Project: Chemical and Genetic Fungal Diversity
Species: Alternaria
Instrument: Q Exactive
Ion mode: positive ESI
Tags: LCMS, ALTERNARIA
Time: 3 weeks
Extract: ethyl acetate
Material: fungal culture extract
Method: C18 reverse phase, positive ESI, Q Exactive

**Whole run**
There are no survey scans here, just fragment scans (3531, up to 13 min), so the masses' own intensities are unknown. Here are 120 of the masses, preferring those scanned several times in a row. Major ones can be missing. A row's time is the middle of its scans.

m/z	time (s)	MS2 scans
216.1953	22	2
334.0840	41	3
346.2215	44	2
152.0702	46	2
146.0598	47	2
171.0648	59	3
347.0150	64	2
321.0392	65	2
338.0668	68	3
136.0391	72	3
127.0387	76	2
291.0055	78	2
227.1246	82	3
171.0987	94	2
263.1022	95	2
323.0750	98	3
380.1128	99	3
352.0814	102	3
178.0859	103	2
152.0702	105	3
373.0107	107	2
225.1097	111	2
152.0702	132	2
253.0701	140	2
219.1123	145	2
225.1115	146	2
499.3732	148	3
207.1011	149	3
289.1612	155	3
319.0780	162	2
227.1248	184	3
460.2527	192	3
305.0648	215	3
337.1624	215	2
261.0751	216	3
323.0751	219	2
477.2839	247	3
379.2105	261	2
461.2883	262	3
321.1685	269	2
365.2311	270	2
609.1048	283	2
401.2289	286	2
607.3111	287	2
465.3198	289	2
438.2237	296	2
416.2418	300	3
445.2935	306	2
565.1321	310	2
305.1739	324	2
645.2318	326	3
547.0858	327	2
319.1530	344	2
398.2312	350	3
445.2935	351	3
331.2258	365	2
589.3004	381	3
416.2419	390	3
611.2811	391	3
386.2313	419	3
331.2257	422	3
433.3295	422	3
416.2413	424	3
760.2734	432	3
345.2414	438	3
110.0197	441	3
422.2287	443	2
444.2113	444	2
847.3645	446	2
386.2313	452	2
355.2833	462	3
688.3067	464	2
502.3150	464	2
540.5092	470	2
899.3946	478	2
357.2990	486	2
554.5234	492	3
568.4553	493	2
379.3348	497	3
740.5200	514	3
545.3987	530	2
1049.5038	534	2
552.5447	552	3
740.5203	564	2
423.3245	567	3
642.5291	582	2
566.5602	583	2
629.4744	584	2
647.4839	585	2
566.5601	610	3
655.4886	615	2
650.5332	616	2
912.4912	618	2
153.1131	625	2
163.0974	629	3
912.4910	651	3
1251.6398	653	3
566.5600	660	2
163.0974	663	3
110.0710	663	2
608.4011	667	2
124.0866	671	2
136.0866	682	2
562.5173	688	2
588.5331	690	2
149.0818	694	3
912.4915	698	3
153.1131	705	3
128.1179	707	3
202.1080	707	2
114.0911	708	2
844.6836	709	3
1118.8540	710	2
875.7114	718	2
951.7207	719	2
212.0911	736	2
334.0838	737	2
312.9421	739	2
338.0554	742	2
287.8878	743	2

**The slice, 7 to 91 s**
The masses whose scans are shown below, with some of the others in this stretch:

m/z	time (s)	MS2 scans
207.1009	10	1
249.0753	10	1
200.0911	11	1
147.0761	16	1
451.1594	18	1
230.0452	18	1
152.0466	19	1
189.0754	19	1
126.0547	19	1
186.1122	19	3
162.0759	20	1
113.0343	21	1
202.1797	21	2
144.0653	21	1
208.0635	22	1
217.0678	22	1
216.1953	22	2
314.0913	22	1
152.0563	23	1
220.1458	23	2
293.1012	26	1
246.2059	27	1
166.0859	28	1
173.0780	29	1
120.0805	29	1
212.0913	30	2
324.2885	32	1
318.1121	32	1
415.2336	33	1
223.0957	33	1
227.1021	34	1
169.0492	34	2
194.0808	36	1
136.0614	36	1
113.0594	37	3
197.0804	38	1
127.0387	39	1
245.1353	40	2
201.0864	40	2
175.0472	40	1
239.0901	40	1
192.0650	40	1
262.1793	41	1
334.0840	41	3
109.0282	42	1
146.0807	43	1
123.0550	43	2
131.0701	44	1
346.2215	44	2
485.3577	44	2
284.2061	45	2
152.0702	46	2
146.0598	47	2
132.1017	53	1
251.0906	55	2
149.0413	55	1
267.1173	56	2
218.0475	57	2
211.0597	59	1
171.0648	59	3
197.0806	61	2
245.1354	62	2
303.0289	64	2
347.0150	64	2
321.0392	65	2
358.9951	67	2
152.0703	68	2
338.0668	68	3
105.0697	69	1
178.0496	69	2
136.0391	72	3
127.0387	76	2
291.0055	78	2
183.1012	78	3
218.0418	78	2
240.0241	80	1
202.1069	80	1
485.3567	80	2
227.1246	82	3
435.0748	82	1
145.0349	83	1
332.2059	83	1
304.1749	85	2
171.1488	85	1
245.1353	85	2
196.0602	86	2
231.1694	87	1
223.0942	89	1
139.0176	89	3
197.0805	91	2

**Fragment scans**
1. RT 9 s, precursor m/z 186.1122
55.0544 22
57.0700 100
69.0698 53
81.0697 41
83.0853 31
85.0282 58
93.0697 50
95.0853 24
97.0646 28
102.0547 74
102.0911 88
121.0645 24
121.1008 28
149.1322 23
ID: Likely formula C9H15NO3 ([M+H]+, ion C9H16NO3+).
Peak formulas, by exact mass: 55.0544 C4H7+; 57.0700 C4H9+; 69.0698 C5H9+; 81.0697 C6H9+; 83.0853 C6H11+; 85.0282 C4H5O2+; 93.0697 C7H9+ loss of C2H7NO3; 95.0853 C7H11+ loss of C2H5NO3; 97.0646 C6H9O+ loss of C3H7NO2; 102.0547 C4H8NO2+ loss of C5H8O; 102.0911 C5H12NO+ loss of C4H4O2; 121.0645 C8H9O+
Candidates for C9H15NO3 [M+H]+, with the chance of each: CC(=O)CC(=O)NC(=O)CC(C)C (in silico) 0.07; 2-methyl-N-(3-oxobutanoyl)butanamide, CCC(C)C(=O)NC(=O)CC(C)=O 0.06; N-(3-oxobutanoyl)pentanamide, CCCCC(=O)NC(=O)CC(C)=O 0.04; something else 0.83

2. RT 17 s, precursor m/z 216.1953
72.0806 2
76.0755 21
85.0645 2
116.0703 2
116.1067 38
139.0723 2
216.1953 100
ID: Likely formula C12H25NO2 ([M+H]+, ion C12H26NO2+).
Peak formulas, by exact mass: 72.0806 C4H10N+; 76.0755 C3H10NO+; 85.0645 C5H9O+; 116.0703 C5H10NO2+; 116.1067 C6H14NO+; 216.1953 C12H26NO2+ precursor

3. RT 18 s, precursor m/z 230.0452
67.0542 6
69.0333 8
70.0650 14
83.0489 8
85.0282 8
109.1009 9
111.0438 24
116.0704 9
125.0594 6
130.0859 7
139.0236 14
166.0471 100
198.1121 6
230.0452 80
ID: Likely formula C7H13NO4S ([M+Na]+, ion C7H13NNaO4S+). Class: Carboxylic acids and derivatives.
Peak formulas, by exact mass: 67.0542 C5H7+; 69.0333 C4H5O+; 70.0650 C4H8N+; 83.0489 C5H7O+; 85.0282 C4H5O2+; 111.0438 C6H7O2+; 116.0704 C5H10NO2+; 125.0594 C7H9O2+; 130.0859 C6H12NO2+ loss of CHNaO2S; 166.0471 C6H9NNaO3+ loss of CH4OS; 230.0452 C7H13NNaO4S+ precursor
Candidates for C7H13NO4S [M+Na]+, with the chance of each: N-Acetylmethionine sulfoxide, CC(=O)NC(CCS(C)=O)C(=O)O 0.29; something else 0.71

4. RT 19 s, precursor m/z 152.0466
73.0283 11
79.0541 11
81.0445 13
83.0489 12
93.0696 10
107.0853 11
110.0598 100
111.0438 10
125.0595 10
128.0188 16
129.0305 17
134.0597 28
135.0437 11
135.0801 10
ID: Fragments with one fitting formula: 111.0438 C6H7O2+, 83.0489 C5H7O+, 81.0445 C4H5N2+, 79.0541 C6H7+, 73.0283 C3H5O2+. No formula scored well. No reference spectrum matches.

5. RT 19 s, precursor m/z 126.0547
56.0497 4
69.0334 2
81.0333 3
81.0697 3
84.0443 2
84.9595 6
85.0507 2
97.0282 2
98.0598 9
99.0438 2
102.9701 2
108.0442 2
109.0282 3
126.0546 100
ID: The ion is C6H8NO2+.
Peak formulas, by exact mass: 56.0497 C3H6N+ loss of C3H2O2; 69.0334 C4H5O+ loss of C2H3NO; 81.0333 C5H5O+ loss of CH3NO; 84.0443 C4H6NO+ loss of C2H2O; 97.0282 C5H5O2+ loss of CH3N; 98.0598 C5H8NO+ loss of CO; 99.0438 C5H7O2+ loss of HCN; 108.0442 C6H6NO+ loss of H2O; 109.0282 C6H5O2+ loss of NH3; 126.0546 C6H8NO2+ precursor

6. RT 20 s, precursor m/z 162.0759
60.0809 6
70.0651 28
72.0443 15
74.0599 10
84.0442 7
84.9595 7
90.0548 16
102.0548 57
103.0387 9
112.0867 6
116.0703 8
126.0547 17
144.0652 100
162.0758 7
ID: Likely formula C6H11NO4 ([M+H]+, ion C6H12NO4+).
Peak formulas, by exact mass: 60.0809 C3H10N+; 70.0651 C4H8N+ loss of C2H4O4; 72.0443 C3H6NO+ loss of C3H6O3; 74.0599 C3H8NO+ loss of C3H4O3; 84.0442 C4H6NO+ loss of C2H6O3; 90.0548 C3H8NO2+ loss of C3H4O2; 102.0548 C4H8NO2+ loss of C2H4O2; 103.0387 C4H7O3+ loss of C2H5NO; 116.0703 C5H10NO2+ loss of CH2O2; 126.0547 C6H8NO2+ loss of 2 H2O; 144.0652 C6H10NO3+ loss of H2O; 162.0758 C6H12NO4+ precursor

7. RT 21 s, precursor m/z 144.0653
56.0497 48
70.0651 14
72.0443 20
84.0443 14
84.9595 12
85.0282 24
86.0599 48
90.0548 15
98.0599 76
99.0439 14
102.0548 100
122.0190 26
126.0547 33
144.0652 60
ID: Elutes with scan 6, and together they fit one molecule, C6H11NO4, as [M+H]+ there and [M+H-H2O]+ here. That would make the ion C6H10NO3+.
Peak formulas, by exact mass: 56.0497 C3H6N+ loss of C3H4O3; 70.0651 C4H8N+ loss of C2H2O3; 72.0443 C3H6NO+ loss of C3H4O2; 84.0443 C4H6NO+ loss of C2H4O2; 85.0282 C4H5O2+ loss of C2H5NO; 86.0599 C4H8NO+ loss of C2H2O2; 90.0548 C3H8NO2+ loss of C3H2O; 98.0599 C5H8NO+ loss of CH2O2; 99.0439 C5H7O2+ loss of CH3NO; 102.0548 C4H8NO2+ loss of C2H2O; 126.0547 C6H8NO2+ loss of H2O; 144.0652 C6H10NO3+ precursor

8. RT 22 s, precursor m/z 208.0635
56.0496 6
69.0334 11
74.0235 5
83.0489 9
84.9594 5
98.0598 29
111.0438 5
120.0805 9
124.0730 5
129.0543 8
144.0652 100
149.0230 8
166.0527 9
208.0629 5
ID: Comes out with scan 3, and together they fit one molecule, C7H13NO4S, as [M+Na]+ there and [M+H]+ here. So this ion is probably C7H14NO4S+.
Peak formulas, by exact mass: 56.0496 C3H6N+; 69.0334 C4H5O+; 74.0235 C2H4NO2+; 83.0489 C5H7O+; 98.0598 C5H8NO+; 111.0438 C6H7O2+; 129.0543 C6H9O3+ loss of CH5NOS; 144.0652 C6H10NO3+ loss of CH4OS; 166.0527 C5H12NO3S+ loss of C2H2O; 208.0629 C7H14NO4S+ precursor
Candidates for C7H13NO4S [M+H]+, with the chance of each: N-Acetylmethionine sulfoxide, CC(=O)NC(CCS(C)=O)C(=O)O 0.46; something else 0.54

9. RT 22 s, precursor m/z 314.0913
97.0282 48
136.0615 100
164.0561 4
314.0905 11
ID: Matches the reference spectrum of 5'-Deoxy-5'-(methylsulfinyl)adenosine. Formula C11H15N5O4S, ion [M+H]+, structure C(C1OC(n2cnc3c(N)ncnc32)C(O)C1O)S(C)=O. Compound class: Nucleosides, nucleotides, and analogues > 5'-deoxyribonucleosides.
Peak formulas, by exact mass: 97.0282 C5H5O2+; 136.0615 C5H6N5+ protonated adenine; 164.0561 C6H6N5O+; 314.0905 C11H16N5O4S+ precursor

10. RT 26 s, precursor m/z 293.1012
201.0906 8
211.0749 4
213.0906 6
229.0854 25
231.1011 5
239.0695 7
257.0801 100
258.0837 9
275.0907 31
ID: Level 2: Altenuene | C15H16O6 | [M+H]+ | COc1cc(O)c2c(c1)C1=CC(O)C(O)CC1(C)OC2=O. (Organoheterocyclic compounds > Benzopyrans).
Peak formulas, by exact mass: 201.0906 C13H13O2+ loss of C2H4O4; 211.0749 C14H11O2+; 213.0906 C14H13O2+ loss of CH4O4; 229.0854 C14H13O3+ loss of CH2O2 + H2O; 231.1011 C14H15O3+ loss of CH2O3; 239.0695 C15H11O3+ loss of 3 H2O; 257.0801 C15H13O4+ loss of 2 H2O; 275.0907 C15H15O5+ loss of H2O

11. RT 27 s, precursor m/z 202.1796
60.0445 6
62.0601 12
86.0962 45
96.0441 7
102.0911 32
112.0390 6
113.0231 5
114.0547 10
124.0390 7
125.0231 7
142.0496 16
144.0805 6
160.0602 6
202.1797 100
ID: The ion is C11H24NO2+.
Peak formulas, by exact mass: 60.0445 C2H6NO+; 62.0601 C2H8NO+; 86.0962 C5H12N+; 102.0911 C5H12NO+; 202.1797 C11H24NO2+ precursor
Candidates for C11H23NO2 [M+H]+, with the chance of each: 4-Hydroxy-1-(2-hydroxyethyl)-2,2,6,6-tetramethylpiperidine, CC1(C)CC(O)CC(C)(C)N1CCO 0.19; something else 0.81

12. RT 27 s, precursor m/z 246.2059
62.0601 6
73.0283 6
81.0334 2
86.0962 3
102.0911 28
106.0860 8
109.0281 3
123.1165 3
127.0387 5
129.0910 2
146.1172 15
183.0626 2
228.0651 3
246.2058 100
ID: The ion is C13H28NO3+.
Peak formulas, by exact mass: 62.0601 C2H8NO+; 73.0283 C3H5O2+; 81.0334 C5H5O+; 86.0962 C5H12N+; 102.0911 C5H12NO+; 106.0860 C4H12NO2+; 123.1165 C9H15+; 129.0910 C7H13O2+; 146.1172 C7H16NO2+; 246.2058 C13H28NO3+ precursor

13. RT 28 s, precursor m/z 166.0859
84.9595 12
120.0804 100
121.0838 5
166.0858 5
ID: The ion is C9H12NO2+.
Peak formulas, by exact mass: 120.0804 C8H10N+ loss of CH2O2; 166.0858 C9H12NO2+ precursor

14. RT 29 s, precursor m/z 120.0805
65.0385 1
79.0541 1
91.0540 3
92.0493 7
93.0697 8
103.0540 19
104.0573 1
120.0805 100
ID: The ion is C8H10N+.
Peak formulas, by exact mass: 65.0385 C5H5+ loss of C3H5N; 79.0541 C6H7+ loss of C2H3N; 91.0540 C7H7+ loss of CH3N; 92.0493 C6H6N+ loss of C2H4; 93.0697 C7H9+ loss of HCN; 103.0540 C8H7+ loss of NH3; 120.0805 C8H10N+ precursor

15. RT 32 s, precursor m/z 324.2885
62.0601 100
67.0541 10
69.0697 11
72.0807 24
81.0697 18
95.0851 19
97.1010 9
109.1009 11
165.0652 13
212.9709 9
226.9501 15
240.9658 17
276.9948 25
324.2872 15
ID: N-acylethanolamine; NAE 18:2; C20H37NO2; [M+H]+.
Peak formulas, by exact mass: 62.0601 C2H8NO+; 67.0541 C5H7+; 69.0697 C5H9+; 72.0807 C4H10N+; 81.0697 C6H9+; 95.0851 C7H11+; 97.1010 C7H13+; 109.1009 C8H13+; 324.2872 C20H38NO2+ precursor

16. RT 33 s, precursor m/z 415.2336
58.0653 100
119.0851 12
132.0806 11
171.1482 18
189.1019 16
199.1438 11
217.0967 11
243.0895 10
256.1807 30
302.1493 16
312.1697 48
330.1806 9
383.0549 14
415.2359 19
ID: Level 3: C22H30N4O4 | [M+H]+ | Tentoxin or isomer | CC(C)CC1NC(=O)C(C)N(C)C(=O)CNC(=O)C(=Cc2ccccc2)N(C)C1=O. Class: Carboxylic acids and derivatives.
Peak formulas, by exact mass: 58.0653 C3H8N+; 132.0806 C9H10N+; 171.1482 C9H19N2O+; 189.1019 C11H13N2O+; 199.1438 C10H19N2O2+; 217.0967 C12H13N2O2+; 256.1807 C16H22N3+; 302.1493 C16H20N3O3+; 312.1697 C18H22N3O2+; 330.1806 C18H24N3O3+ loss of C4H7NO; 415.2359 C22H31N4O4+ precursor

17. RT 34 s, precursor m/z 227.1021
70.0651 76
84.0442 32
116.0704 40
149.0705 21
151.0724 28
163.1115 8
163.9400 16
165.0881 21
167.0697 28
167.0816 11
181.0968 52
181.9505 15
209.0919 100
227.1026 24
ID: Likely formula C10H14N2O4 ([M+H]+, ion C10H15N2O4+). Class: Carboxylic acids and derivatives.
Peak formulas, by exact mass: 70.0651 C4H8N+; 84.0442 C4H6NO+; 116.0704 C5H10NO2+; 149.0705 C8H9N2O+ loss of C2H6O3; 167.0697 C9H11O3+ loss of CH4N2O; 167.0816 C8H11N2O2+ loss of C2H4O2; 181.0968 C9H13N2O2+ loss of CH2O2; 209.0919 C10H13N2O3+ loss of H2O; 227.1026 C10H15N2O4+ precursor
Candidates for C10H14N2O4 [M+H]+, with the chance of each: PyroGlu-Pro, O=C1CCC(C(=O)N2CCCC2C(=O)O)N1 0.10; Cyclo(Pro-Glu), O=C(O)CCC1NC(=O)C2CCCN2C1=O 0.04; something else 0.86

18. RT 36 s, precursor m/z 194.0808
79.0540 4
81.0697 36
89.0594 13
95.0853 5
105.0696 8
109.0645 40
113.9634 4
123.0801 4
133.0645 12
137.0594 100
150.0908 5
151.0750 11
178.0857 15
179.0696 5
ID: The ion is C10H12NO3+.
Peak formulas, by exact mass: 79.0540 C6H7+; 81.0697 C6H9+; 89.0594 C4H9O2+; 95.0853 C7H11+ loss of C3HNO3; 105.0696 C8H9+ loss of C2H3NO3; 109.0645 C7H9O+ loss of C3H3NO2; 123.0801 C8H11O+ loss of C2HNO2; 133.0645 C9H9O+ loss of CH3NO2; 137.0594 C8H9O2+ loss of C2H3NO; 150.0908 C9H12NO+ loss of CO2; 151.0750 C9H11O2+ loss of HNCO

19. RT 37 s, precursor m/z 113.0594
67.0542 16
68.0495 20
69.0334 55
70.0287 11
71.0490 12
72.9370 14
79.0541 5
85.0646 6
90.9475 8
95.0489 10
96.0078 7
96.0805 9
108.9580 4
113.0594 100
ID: The ion is C6H9O2+.
Peak formulas, by exact mass: 67.0542 C5H7+ loss of CH2O2; 69.0334 C4H5O+ loss of C2H4O; 71.0490 C4H7O+ loss of C2H2O; 85.0646 C5H9O+ loss of CO; 95.0489 C6H7O+ loss of H2O; 113.0594 C6H9O2+ precursor
Candidates for C6H10O3 [M+H-H2O]+, with the chance of each: (Hydroxyethyl)methacrylate, C=C(C)C(=O)OCCO 0.14; something else 0.86

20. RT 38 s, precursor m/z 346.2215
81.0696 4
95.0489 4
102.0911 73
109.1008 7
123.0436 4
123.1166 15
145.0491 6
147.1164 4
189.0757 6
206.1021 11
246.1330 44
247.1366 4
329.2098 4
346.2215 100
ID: Likely formula C17H31NO6 ([M+H]+, ion C17H32NO6+).
Peak formulas, by exact mass: 81.0696 C6H9+; 95.0489 C6H7O+; 102.0911 C5H12NO+; 109.1008 C8H13+; 123.0436 C7H7O2+; 123.1166 C9H15+; 145.0491 C6H9O4+; 147.1164 C11H15+; 189.0757 C8H13O5+; 206.1021 C8H16NO5+; 246.1330 C11H20NO5+; 346.2215 C17H32NO6+ precursor
Candidates for C17H31NO6 [M+H]+, with the chance of each: CC1(C)CC(O)CC(C)(C)N1CCOC(=O)CCC(=O)OCCO (in silico) 0.16; COC(=O)CC(OCCN1C(C)(C)CC(O)CC1(C)C)C(=O)OC 0.03; something else 0.81

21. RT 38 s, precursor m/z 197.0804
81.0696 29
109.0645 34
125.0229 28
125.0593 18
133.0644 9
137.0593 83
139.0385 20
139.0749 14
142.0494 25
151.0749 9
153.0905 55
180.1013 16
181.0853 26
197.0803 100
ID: Likely formula C10H12O4 ([M+H]+, ion C10H13O4+).
Peak formulas, by exact mass: 81.0696 C6H9+; 109.0645 C7H9O+ loss of C3H4O3; 125.0229 C6H5O3+ loss of C4H8O; 125.0593 C7H9O2+ loss of C3H4O2; 133.0644 C9H9O+ loss of CH2O2 + H2O; 137.0593 C8H9O2+ loss of C2H4O2; 139.0385 C7H7O3+ loss of C3H6O; 139.0749 C8H11O2+ loss of C2H2O2; 151.0749 C9H11O2+ loss of CH2O2; 153.0905 C9H13O2+ loss of CO2; 197.0803 C10H13O4+ precursor

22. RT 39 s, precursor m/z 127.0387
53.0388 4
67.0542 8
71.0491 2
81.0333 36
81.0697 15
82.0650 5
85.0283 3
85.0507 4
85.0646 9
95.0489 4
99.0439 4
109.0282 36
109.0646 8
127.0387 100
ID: The ion is C6H7O3+.
Peak formulas, by exact mass: 53.0388 C4H5+ loss of C2H2O3; 71.0491 C4H7O+ loss of C2O2; 81.0333 C5H5O+ loss of CH2O2; 85.0283 C4H5O2+ loss of C2H2O; 99.0439 C5H7O2+ loss of CO; 109.0282 C6H5O2+ loss of H2O; 127.0387 C6H7O3+ precursor

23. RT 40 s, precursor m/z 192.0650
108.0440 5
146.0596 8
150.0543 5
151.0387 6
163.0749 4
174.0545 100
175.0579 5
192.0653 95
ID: The ion is C10H10NO3+.
Peak formulas, by exact mass: 108.0440 C6H6NO+ loss of C4H4O2; 146.0596 C9H8NO+ loss of CH2O2; 150.0543 C8H8NO2+ loss of C2H2O; 151.0387 C8H7O3+ loss of C2H3N; 174.0545 C10H8NO2+ loss of H2O; 192.0653 C10H10NO3+ precursor

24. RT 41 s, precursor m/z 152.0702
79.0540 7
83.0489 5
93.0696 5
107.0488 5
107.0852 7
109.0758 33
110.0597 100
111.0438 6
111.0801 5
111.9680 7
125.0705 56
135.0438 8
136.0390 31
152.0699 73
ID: The ion is C8H10NO2+.
Peak formulas, by exact mass: 79.0540 C6H7+ loss of C2H3NO2; 83.0489 C5H7O+ loss of C3H3NO; 93.0696 C7H9+ loss of CHNO2; 107.0488 C7H7O+ loss of CH3NO; 110.0597 C6H8NO+ loss of C2H2O; 111.0438 C6H7O2+ loss of C2H3N; 135.0438 C8H7O2+ loss of NH3; 136.0390 C7H6NO2+ loss of CH4; 152.0699 C8H10NO2+ precursor
Candidates for C8H9NO2 [M+H]+, with the chance of each: Acetaminophen, CC(=O)Nc1ccc(O)cc1 0.19; 1-(4-amino-2-hydroxyphenyl)ethanone, CC(=O)c1ccc(N)cc1O 0.05; 3-Acetamidophenol, CC(=O)Nc1cccc(O)c1 0.04; something else 0.72

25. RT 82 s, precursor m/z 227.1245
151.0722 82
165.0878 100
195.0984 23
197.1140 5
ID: Losses from the precursor: CH4O to 195.0984. Ranked ion formulas (unconfirmed): C10H20NaO4+ 0.09. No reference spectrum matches.

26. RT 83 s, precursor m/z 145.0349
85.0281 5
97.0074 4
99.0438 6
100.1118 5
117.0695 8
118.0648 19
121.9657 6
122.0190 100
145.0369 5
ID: Fragments with one fitting formula: 99.0438 C5H7O2+, 85.0281 C4H5O2+. No formula scored well. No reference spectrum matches.

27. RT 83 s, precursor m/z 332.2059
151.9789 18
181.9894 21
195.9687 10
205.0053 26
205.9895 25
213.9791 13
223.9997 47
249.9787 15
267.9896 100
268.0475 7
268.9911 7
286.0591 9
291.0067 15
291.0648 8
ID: Tentative composition C16H30NO6+. A better scan would help confirm this. Much of the strong signal is not assigned to this ion.

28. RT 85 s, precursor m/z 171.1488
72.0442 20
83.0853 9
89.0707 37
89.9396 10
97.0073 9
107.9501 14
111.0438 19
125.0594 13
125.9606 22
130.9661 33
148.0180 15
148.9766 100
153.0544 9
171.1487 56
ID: Tentative composition C9H19N2O+. Much of the strong signal is not assigned to this ion.

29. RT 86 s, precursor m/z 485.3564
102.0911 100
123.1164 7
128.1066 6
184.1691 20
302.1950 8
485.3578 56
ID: [M+H]+ of C26H48N2O6, probably CC1(C)CC(OC(=O)CCC(=O)OC2CC(C)(C)N(CCO)C(C)(C)C2)CC(C)(C)N1CCO. Class: Piperidines.
Peak formulas, by exact mass: 102.0911 C5H12NO+; 123.1164 C9H15+; 128.1066 C7H14NO+; 184.1691 C11H22NO+ from *C1CC(C)(C)N(CCO)C(C)(C)C1; 302.1950 C15H28NO5+ from *OC(=O)CCC(=O)OC1CC(C)(C)N(CCO)C(C)(C)C1; 485.3578 C26H49N2O6+ precursor
Candidates for C26H48N2O6 [M+H]+, with the chance of each: CC1(C)CC(OC(=O)CCC(=O)OC2CC(C)(C)N(CCO)C(C)(C)C2)CC(C)(C)N1CCO 0.72; CCON1C(C)(C)CC(OC(=O)CCC(=O)OC2CC(C)(C)N(OCC)C(C)(C)C2)CC1(C)C 0.04; something else 0.24

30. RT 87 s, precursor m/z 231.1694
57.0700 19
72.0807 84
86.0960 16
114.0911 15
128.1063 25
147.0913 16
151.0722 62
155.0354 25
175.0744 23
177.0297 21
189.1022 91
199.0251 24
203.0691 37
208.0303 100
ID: The ion is C11H23N2O3+. Much of the strong signal is not assigned to this ion.

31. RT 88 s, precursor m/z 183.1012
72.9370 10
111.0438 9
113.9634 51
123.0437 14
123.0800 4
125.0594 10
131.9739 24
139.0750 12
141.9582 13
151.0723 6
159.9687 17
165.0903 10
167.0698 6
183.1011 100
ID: Likely formula C10H14O3 ([M+H]+, ion C10H15O3+).

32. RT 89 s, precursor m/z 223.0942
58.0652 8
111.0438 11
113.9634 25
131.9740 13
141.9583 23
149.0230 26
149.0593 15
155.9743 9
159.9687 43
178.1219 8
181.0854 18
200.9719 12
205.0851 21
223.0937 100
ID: Tentative composition C10H16NaO4+. This ion alone may not settle the call.

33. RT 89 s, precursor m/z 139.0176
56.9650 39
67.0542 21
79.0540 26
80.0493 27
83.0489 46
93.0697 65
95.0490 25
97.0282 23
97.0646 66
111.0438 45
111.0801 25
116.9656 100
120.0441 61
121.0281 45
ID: No formula scored well. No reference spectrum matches.

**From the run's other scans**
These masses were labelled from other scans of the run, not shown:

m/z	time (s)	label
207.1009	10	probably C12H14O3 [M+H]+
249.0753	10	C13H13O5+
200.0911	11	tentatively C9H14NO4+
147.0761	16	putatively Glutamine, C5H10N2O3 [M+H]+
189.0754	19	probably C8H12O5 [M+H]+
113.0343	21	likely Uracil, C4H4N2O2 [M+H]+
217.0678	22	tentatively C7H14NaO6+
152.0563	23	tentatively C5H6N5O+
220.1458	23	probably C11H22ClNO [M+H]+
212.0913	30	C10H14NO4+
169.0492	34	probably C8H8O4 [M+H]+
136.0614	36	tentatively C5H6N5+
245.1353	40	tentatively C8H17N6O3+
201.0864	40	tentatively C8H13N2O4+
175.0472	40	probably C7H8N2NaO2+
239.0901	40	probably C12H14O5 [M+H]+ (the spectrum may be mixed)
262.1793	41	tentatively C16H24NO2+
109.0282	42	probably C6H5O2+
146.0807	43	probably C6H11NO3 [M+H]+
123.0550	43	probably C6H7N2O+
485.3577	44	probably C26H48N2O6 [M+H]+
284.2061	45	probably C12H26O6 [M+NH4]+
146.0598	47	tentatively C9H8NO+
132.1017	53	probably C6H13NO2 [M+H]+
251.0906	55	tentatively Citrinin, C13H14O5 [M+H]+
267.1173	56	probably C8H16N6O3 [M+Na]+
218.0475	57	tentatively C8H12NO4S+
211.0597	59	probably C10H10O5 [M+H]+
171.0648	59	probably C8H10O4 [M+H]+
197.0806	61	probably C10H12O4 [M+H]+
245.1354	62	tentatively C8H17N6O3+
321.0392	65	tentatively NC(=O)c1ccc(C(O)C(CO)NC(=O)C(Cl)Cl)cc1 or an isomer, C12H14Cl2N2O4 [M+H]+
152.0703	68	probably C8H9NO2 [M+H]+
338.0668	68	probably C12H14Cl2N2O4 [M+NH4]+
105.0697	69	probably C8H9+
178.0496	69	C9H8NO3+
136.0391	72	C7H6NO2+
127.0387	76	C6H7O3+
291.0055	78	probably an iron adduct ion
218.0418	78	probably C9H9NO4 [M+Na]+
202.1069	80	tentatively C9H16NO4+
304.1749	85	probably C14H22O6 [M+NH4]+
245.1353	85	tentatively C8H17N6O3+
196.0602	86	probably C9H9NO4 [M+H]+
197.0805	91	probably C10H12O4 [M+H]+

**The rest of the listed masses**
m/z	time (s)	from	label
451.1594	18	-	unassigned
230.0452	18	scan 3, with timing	probably [M+Na]+ of the molecule that gives 208.0635 (C7H13NO4S)
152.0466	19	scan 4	unassigned
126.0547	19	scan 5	C6H8NO2+
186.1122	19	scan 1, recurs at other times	probably C9H15NO3 [M+H]+ (perhaps background, or a peak's tail)
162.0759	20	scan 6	probably C6H11NO4 [M+H]+
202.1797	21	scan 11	C11H24NO2+
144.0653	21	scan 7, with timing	probably [M+H-H2O]+ of the molecule that gives 162.0759 (C6H11NO4)
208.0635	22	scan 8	probably C7H13NO4S [M+H]+
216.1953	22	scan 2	probably C12H25NO2 [M+H]+
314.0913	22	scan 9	putatively 5'-Deoxy-5'-(methylsulfinyl)adenosine, C11H15N5O4S [M+H]+
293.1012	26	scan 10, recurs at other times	putatively Altenuene, C15H16O6 [M+H]+ (perhaps background, or a peak's tail)
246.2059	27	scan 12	C13H28NO3+
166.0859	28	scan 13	C9H12NO2+
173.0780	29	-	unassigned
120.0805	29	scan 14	C8H10N+
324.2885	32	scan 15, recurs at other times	NAE 18:2, C20H37NO2 [M+H]+ (perhaps background, or a peak's tail)
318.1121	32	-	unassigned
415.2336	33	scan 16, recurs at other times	tentatively Tentoxin or an isomer, C22H30N4O4 [M+H]+ (perhaps background, or a peak's tail)
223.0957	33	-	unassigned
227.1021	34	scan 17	probably C10H14N2O4 [M+H]+
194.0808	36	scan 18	C10H12NO3+
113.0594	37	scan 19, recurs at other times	C6H9O2+ (perhaps background, or a peak's tail)
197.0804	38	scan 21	probably C10H12O4 [M+H]+
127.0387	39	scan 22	C6H7O3+
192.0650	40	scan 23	C10H10NO3+
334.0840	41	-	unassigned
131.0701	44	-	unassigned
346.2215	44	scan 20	probably C17H31NO6 [M+H]+
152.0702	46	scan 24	C8H10NO2+
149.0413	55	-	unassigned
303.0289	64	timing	probably [M+H-H2O]+ of the molecule that gives 321.0392 (tentatively NC(=O)c1ccc(C(O)C(CO)NC(=O)C(Cl)Cl)cc1 or an isomer)
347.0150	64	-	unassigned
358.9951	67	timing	probably [M+K]+ of the molecule that gives 321.0392 (tentatively NC(=O)c1ccc(C(O)C(CO)NC(=O)C(Cl)Cl)cc1 or an isomer)
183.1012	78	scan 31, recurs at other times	probably C10H14O3 [M+H]+ (perhaps background, or a peak's tail)
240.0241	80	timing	probably [M+2Na-H]+ of the molecule that gives 218.0418 (C9H9NO4)
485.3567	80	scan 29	likely CC1(C)CC(OC(=O)CCC(=O)OC2CC(C)(C)N(CCO)C(C)(C)C2)CC(C)(C)N1CCO, C26H48N2O6 [M+H]+, usually a lab contaminant
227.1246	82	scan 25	unassigned
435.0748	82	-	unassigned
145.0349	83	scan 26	unassigned
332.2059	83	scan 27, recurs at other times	tentatively C16H30NO6+ (the spectrum may be mixed) (perhaps background, or a peak's tail)
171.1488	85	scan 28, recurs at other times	tentatively C9H19N2O+ (the spectrum may be mixed) (perhaps background, or a peak's tail)
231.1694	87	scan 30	probably C11H23N2O3+ (the spectrum may be mixed)
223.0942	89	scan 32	tentatively C10H16NaO4+
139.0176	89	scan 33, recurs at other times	unassigned (perhaps background, or a peak's tail)

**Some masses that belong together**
- At 20 s, 2 masses probably come from one molecule, C6H11NO4: 162.0759 [M+H]+ and 144.0653 [M+H-H2O]+.
- At 22 s, 2 masses probably come from one molecule, C7H13NO4S: 208.0635 [M+H]+ and 230.0452 [M+Na]+.
- At 65 s, 3 masses probably come from one molecule, tentatively NC(=O)c1ccc(C(O)C(CO)NC(=O)C(Cl)Cl)cc1 or an isomer (C12H14Cl2N2O4): 321.0392 [M+H]+, 358.9951 [M+K]+ and 303.0289 [M+H-H2O]+.
- At 78 s, 2 masses probably come from one molecule, C9H9NO4: 218.0418 [M+Na]+ and 240.0241 [M+2Na-H]+.